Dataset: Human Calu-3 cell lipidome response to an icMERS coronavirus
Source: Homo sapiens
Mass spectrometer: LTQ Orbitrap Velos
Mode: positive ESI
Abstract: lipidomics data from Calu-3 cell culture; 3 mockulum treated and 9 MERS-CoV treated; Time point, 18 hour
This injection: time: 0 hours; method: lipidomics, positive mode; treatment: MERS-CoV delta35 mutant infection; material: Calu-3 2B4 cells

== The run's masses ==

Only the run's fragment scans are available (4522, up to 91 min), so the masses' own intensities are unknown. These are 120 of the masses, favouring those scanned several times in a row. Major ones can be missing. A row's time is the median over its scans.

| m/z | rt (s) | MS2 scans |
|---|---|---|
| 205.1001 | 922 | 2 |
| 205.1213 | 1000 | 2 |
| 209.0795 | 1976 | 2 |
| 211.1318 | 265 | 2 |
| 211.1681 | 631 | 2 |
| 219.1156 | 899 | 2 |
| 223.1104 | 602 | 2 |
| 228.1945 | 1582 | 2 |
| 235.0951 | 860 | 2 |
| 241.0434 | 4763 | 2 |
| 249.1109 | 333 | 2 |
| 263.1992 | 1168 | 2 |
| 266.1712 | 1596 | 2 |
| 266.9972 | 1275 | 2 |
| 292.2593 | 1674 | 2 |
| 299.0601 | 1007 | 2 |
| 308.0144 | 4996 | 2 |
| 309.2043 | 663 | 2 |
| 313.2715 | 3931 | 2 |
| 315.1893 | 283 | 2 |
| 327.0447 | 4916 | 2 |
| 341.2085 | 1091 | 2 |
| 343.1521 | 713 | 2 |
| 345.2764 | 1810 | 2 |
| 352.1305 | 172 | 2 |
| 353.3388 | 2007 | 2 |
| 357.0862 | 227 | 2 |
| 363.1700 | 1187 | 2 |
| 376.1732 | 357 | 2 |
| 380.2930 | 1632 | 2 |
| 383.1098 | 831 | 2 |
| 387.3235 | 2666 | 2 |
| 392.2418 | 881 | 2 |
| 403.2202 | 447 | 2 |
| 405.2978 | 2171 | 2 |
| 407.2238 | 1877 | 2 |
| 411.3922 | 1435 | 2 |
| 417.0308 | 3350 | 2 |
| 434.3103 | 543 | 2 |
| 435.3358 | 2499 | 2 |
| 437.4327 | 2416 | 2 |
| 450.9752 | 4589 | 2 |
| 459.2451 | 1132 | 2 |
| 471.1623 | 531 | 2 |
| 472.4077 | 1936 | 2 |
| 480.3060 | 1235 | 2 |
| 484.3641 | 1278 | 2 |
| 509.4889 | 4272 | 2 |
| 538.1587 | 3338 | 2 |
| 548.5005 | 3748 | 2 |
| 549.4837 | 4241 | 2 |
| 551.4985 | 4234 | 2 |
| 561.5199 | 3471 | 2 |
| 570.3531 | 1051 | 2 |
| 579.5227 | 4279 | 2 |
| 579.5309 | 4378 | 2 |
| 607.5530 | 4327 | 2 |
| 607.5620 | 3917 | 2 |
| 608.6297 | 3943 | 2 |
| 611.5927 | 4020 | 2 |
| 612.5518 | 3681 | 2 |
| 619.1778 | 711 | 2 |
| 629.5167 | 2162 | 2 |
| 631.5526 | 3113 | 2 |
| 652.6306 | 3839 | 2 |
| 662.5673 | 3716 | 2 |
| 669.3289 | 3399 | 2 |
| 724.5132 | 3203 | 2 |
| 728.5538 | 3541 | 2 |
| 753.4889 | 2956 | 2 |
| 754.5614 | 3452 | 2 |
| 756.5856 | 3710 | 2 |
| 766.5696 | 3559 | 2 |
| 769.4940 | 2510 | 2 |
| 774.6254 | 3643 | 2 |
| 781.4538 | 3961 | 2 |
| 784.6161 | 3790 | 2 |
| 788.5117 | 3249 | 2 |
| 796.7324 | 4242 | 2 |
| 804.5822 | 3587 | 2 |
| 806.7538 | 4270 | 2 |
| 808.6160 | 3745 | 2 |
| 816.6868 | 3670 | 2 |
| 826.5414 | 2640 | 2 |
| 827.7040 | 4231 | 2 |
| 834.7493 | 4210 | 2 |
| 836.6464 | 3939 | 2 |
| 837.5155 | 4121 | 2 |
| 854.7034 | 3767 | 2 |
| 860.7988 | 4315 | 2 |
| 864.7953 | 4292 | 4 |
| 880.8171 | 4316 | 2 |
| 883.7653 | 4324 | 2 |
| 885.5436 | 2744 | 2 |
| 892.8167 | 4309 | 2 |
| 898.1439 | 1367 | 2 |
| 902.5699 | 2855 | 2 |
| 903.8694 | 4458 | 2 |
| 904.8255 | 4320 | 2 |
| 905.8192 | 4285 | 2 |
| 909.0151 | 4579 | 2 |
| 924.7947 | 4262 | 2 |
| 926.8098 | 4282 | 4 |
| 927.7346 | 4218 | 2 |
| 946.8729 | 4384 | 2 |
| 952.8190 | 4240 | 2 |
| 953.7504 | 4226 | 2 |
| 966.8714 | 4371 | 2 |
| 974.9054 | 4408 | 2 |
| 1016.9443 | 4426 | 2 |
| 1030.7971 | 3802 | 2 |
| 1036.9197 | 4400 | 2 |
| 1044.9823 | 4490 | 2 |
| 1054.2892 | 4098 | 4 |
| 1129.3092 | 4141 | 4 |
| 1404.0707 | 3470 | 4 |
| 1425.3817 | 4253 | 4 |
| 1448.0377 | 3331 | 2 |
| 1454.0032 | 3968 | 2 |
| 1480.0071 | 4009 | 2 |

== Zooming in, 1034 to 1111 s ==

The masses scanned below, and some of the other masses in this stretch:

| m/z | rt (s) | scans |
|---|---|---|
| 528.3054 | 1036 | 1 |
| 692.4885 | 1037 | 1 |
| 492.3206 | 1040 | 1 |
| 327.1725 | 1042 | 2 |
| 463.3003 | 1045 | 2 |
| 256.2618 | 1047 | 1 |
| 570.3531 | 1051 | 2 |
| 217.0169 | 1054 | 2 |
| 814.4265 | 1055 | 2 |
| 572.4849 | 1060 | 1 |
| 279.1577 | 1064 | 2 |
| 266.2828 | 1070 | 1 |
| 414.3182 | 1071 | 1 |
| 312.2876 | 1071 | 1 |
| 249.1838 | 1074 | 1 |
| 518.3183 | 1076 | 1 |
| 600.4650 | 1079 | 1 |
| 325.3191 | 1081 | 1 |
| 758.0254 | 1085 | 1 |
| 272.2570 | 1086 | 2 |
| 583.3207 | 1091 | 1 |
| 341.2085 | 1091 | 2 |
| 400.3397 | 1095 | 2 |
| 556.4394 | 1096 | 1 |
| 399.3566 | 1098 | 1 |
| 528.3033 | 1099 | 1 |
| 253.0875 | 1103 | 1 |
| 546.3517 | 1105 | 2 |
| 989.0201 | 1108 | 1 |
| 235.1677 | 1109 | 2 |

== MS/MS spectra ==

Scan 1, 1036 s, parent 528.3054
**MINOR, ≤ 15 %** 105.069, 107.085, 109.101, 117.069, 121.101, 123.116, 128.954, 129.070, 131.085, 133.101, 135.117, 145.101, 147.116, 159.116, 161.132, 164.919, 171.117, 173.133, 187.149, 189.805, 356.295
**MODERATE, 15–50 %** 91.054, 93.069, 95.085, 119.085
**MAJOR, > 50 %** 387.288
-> Lipid: LPE 22:5 (C27H46NO7P, [M+H]+). Double-bond position and branching are not determined.
Assigned peaks: 91.054 = C7H7+; 93.069 = C7H9+; 95.085 = C7H11+; 105.069 = C8H9+; 107.085 = C8H11+; 109.101 = C8H13+; 117.069 = C9H9+; 119.085 = C9H11+; 121.101 = C9H13+; 123.116 = C9H15+; 131.085 = C10H11+; 133.101 = C10H13+; 135.117 = C10H15+; 145.101 = C11H13+; 147.116 = C11H15+; 159.116 = C12H15+; 161.132 = C12H17+; 356.295 = C24H38NO+; 387.288 = C25H39O3+

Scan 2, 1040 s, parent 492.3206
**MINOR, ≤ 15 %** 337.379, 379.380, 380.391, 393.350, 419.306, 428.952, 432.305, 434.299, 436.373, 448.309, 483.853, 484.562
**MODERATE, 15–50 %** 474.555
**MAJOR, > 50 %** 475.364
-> Ion formula probably C28H47NO4P+. This ion alone may not settle the call. Much of the strong signal is not assigned to this ion.

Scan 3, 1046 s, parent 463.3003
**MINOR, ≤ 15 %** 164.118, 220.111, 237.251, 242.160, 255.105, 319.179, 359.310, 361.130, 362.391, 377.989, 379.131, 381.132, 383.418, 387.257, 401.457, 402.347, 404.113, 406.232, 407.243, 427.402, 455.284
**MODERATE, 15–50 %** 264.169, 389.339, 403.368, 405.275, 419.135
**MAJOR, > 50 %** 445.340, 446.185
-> Ion formula probably C25H44NaO6+. This ion alone may not settle the call.

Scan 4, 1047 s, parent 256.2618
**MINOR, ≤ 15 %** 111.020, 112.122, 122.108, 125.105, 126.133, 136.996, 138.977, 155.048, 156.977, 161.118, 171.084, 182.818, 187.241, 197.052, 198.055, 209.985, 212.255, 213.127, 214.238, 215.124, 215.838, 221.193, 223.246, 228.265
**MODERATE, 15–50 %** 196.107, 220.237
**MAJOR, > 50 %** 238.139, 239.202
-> Ion formula probably C16H34NO+. Much of the strong signal is not assigned to this ion.

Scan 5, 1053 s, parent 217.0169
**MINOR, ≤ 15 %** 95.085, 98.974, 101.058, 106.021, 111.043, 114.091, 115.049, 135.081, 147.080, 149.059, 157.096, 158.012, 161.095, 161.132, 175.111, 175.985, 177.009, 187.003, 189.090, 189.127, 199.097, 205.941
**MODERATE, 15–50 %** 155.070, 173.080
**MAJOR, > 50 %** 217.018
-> No confident match or formula.

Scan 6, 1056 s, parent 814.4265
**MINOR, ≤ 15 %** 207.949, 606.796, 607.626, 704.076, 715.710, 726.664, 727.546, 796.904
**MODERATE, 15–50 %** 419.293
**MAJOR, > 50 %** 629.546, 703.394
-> Ion formula C51H60NO8+; adduct and structure open. This scan alone may not settle the call.

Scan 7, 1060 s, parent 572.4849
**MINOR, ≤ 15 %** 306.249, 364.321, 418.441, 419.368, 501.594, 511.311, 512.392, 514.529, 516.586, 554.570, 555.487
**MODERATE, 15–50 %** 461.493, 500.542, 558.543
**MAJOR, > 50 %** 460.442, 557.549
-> Ion formula probably C33H66NO6+.

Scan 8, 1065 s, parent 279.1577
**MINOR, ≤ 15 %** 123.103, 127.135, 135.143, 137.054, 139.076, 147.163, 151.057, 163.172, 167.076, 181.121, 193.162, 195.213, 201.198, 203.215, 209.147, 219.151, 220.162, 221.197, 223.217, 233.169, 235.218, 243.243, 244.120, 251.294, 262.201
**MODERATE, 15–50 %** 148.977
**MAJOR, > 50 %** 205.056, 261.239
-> Ion formula C16H23O4+; adduct and structure open. This scan alone may not settle the call. Much of the strong signal is not assigned to this ion.

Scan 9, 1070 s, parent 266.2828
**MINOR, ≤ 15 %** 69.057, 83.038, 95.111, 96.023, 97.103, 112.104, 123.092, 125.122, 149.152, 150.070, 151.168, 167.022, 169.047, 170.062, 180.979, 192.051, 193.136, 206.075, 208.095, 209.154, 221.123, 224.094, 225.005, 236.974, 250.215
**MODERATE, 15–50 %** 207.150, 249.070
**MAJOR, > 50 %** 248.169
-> Ion formula probably C18H36N+. This scan alone may not settle the call. Much of the strong signal is not assigned to this ion.

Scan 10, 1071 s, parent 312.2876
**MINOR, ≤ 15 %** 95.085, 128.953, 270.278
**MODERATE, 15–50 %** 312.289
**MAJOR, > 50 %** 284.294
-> Likely formula C19H37NO2 ([M+H]+, ion C19H38NO2+).
Assigned peaks: 270.278 = C17H36NO+; 284.294 = C18H38NO+; 312.289 = C19H38NO2+ (precursor)
Chance of each structure for C19H37NO2 [M+H]+: 22% N-formyloctadecanamide, CCCCCCCCCCCCCCCCCC(=O)NC=O; 78% none of these

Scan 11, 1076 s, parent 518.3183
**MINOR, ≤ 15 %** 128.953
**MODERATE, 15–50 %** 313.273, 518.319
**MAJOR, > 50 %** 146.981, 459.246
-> Tentatively the lipid LPC 16:0 (C24H50NO7P, [M+Na]+).
Assigned peaks: 146.981 = C2H5NaO4P+; 313.273 = C19H37O3+; 459.246 = C21H41NaO7P+; 518.319 = C24H50NNaO7P+ (precursor)

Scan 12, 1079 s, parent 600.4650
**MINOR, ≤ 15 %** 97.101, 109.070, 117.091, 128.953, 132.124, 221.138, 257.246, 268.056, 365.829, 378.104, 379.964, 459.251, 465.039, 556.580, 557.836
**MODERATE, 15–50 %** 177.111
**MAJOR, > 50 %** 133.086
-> [M+NH4]+ of C30H62O10; probably Polidocanol, CCCCCCCCCCCCOCCOCCOCCOCCOCCOCCOCCOCCOCCO or a near isomer. Class: Organooxygen compounds.
Assigned peaks: 97.101 = C7H13+; 117.091 = C6H13O2+; 133.086 = C6H13O3+; 177.111 = C8H17O4+; 257.246 = C16H33O2+

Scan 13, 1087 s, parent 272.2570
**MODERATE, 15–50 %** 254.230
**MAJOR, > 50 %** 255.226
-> Ion formula C16H34NO2+; adduct and structure open.

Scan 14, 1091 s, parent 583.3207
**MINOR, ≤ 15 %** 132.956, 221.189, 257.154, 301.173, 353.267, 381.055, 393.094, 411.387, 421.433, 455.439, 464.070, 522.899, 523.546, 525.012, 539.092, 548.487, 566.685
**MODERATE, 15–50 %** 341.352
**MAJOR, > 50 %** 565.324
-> Ion formula probably C32H48NaO8+. Much of the strong signal is not assigned to this ion.

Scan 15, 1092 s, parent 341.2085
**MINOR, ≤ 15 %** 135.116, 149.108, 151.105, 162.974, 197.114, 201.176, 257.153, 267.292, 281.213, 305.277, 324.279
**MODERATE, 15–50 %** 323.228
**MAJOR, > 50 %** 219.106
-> Ion formula probably C22H29O3+. Much of the strong signal is not assigned to this ion.

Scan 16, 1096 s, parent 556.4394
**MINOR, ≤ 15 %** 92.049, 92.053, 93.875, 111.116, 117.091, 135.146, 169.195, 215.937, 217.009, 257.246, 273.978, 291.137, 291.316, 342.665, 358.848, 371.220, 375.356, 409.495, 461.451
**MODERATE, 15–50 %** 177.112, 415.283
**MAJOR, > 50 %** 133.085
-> [M+NH4]+ of C28H58O9; a weak lead is Octaethylene glycol monododecyl ether, CCCCCCCCCCCCOCCOCCOCCOCCOCCOCCOCCOCCO or something close to it. Class: Organooxygen compounds.
Assigned peaks: 111.116 = C8H15+; 117.091 = C6H13O2+; 133.085 = C6H13O3+; 169.195 = C12H25+; 177.112 = C8H17O4+

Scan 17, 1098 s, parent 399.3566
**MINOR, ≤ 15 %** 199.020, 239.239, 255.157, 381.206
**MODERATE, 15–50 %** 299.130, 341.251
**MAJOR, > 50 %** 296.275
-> Ion formula probably C23H47N2O3+. This scan alone may not settle the call. Much of the strong signal is not assigned to this ion.

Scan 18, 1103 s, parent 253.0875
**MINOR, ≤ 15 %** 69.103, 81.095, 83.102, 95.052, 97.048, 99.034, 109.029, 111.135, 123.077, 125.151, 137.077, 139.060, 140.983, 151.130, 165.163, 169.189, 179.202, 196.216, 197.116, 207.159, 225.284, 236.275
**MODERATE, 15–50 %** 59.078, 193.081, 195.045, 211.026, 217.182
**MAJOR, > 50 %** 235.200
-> Small ions: 109.029 C6H5O2+.

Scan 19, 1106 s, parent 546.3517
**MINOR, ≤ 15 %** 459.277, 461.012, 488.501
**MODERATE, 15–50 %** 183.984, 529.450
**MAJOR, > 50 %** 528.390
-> Ion formula C28H53NO7P+; adduct and structure open. This scan alone may not settle the call. Much of the strong signal is not assigned to this ion.

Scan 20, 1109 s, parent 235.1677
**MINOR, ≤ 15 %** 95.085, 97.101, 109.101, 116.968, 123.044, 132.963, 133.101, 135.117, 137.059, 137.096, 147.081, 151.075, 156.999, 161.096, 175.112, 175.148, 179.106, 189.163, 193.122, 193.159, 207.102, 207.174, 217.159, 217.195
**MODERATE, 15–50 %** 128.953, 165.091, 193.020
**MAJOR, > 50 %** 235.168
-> Likely formula C15H22O2 ([M+H]+, ion C15H23O2+).
Assigned peaks: 95.085 = C7H11+; 97.101 = C7H13+; 109.101 = C8H13+; 123.044 = C7H7O2+; 133.101 = C10H13+; 135.117 = C10H15+; 137.059 = C8H9O2+; 137.096 = C9H13O+; 147.081 = C10H11O+; 151.075 = C9H11O2+; 161.096 = C11H13O+; 165.091 = C10H13O2+; 175.112 = C12H15O+; 175.148 = C13H19+; 179.106 = C11H15O2+; 189.163 = C14H21+; 193.122 = C12H17O2+; 193.159 = C13H21O+; 207.174 = C14H23O+; 217.159 = C15H21O+; 235.168 = C15H23O2+ (precursor)

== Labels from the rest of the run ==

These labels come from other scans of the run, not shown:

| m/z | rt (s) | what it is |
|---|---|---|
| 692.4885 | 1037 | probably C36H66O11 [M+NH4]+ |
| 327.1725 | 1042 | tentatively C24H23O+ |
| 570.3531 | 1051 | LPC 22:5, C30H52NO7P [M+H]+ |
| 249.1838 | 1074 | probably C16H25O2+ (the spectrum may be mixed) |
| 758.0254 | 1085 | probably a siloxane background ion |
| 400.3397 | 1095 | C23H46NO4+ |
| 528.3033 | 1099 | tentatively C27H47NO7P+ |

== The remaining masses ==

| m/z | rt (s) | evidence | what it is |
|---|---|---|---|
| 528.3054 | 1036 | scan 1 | LPE 22:5, C27H46NO7P [M+H]+ |
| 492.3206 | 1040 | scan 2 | tentatively C28H47NO4P+ (the spectrum may be mixed) |
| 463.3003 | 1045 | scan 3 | tentatively C25H44NaO6+ |
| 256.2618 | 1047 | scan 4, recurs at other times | tentatively C16H34NO+ (the spectrum may be mixed) (perhaps background, or a peak's tail) |
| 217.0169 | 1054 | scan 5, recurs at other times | unknown (perhaps background, or a peak's tail) |
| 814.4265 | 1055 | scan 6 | probably C51H60NO8+ |
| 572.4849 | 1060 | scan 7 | tentatively C33H66NO6+ |
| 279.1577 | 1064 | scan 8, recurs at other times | probably C16H23O4+ (the spectrum may be mixed) (perhaps background, or a peak's tail) |
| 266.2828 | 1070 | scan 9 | tentatively C18H36N+ (the spectrum may be mixed) |
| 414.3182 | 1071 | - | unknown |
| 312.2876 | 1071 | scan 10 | probably C19H37NO2 [M+H]+ |
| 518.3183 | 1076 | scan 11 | tentatively LPC 16:0, C24H50NO7P [M+Na]+ |
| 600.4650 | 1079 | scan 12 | likely Polidocanol or an isomer, C30H62O10 [M+NH4]+, usually a lab contaminant |
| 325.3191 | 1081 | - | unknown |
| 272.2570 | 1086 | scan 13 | probably C16H34NO2+ |
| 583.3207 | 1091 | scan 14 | tentatively C32H48NaO8+ (the spectrum may be mixed) |
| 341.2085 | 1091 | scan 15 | tentatively C22H29O3+ (the spectrum may be mixed) |
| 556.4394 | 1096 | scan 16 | tentatively Octaethylene glycol monododecyl ether or an isomer, C28H58O9 [M+NH4]+, usually a lab contaminant |
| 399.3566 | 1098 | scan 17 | tentatively C23H47N2O3+ (the spectrum may be mixed) |
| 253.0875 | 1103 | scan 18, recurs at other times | unknown (perhaps background, or a peak's tail) |
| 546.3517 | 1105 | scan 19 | probably C28H53NO7P+ (the spectrum may be mixed) |
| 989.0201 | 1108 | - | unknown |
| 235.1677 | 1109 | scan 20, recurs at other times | probably C15H22O2 [M+H]+ (perhaps background, or a peak's tail) |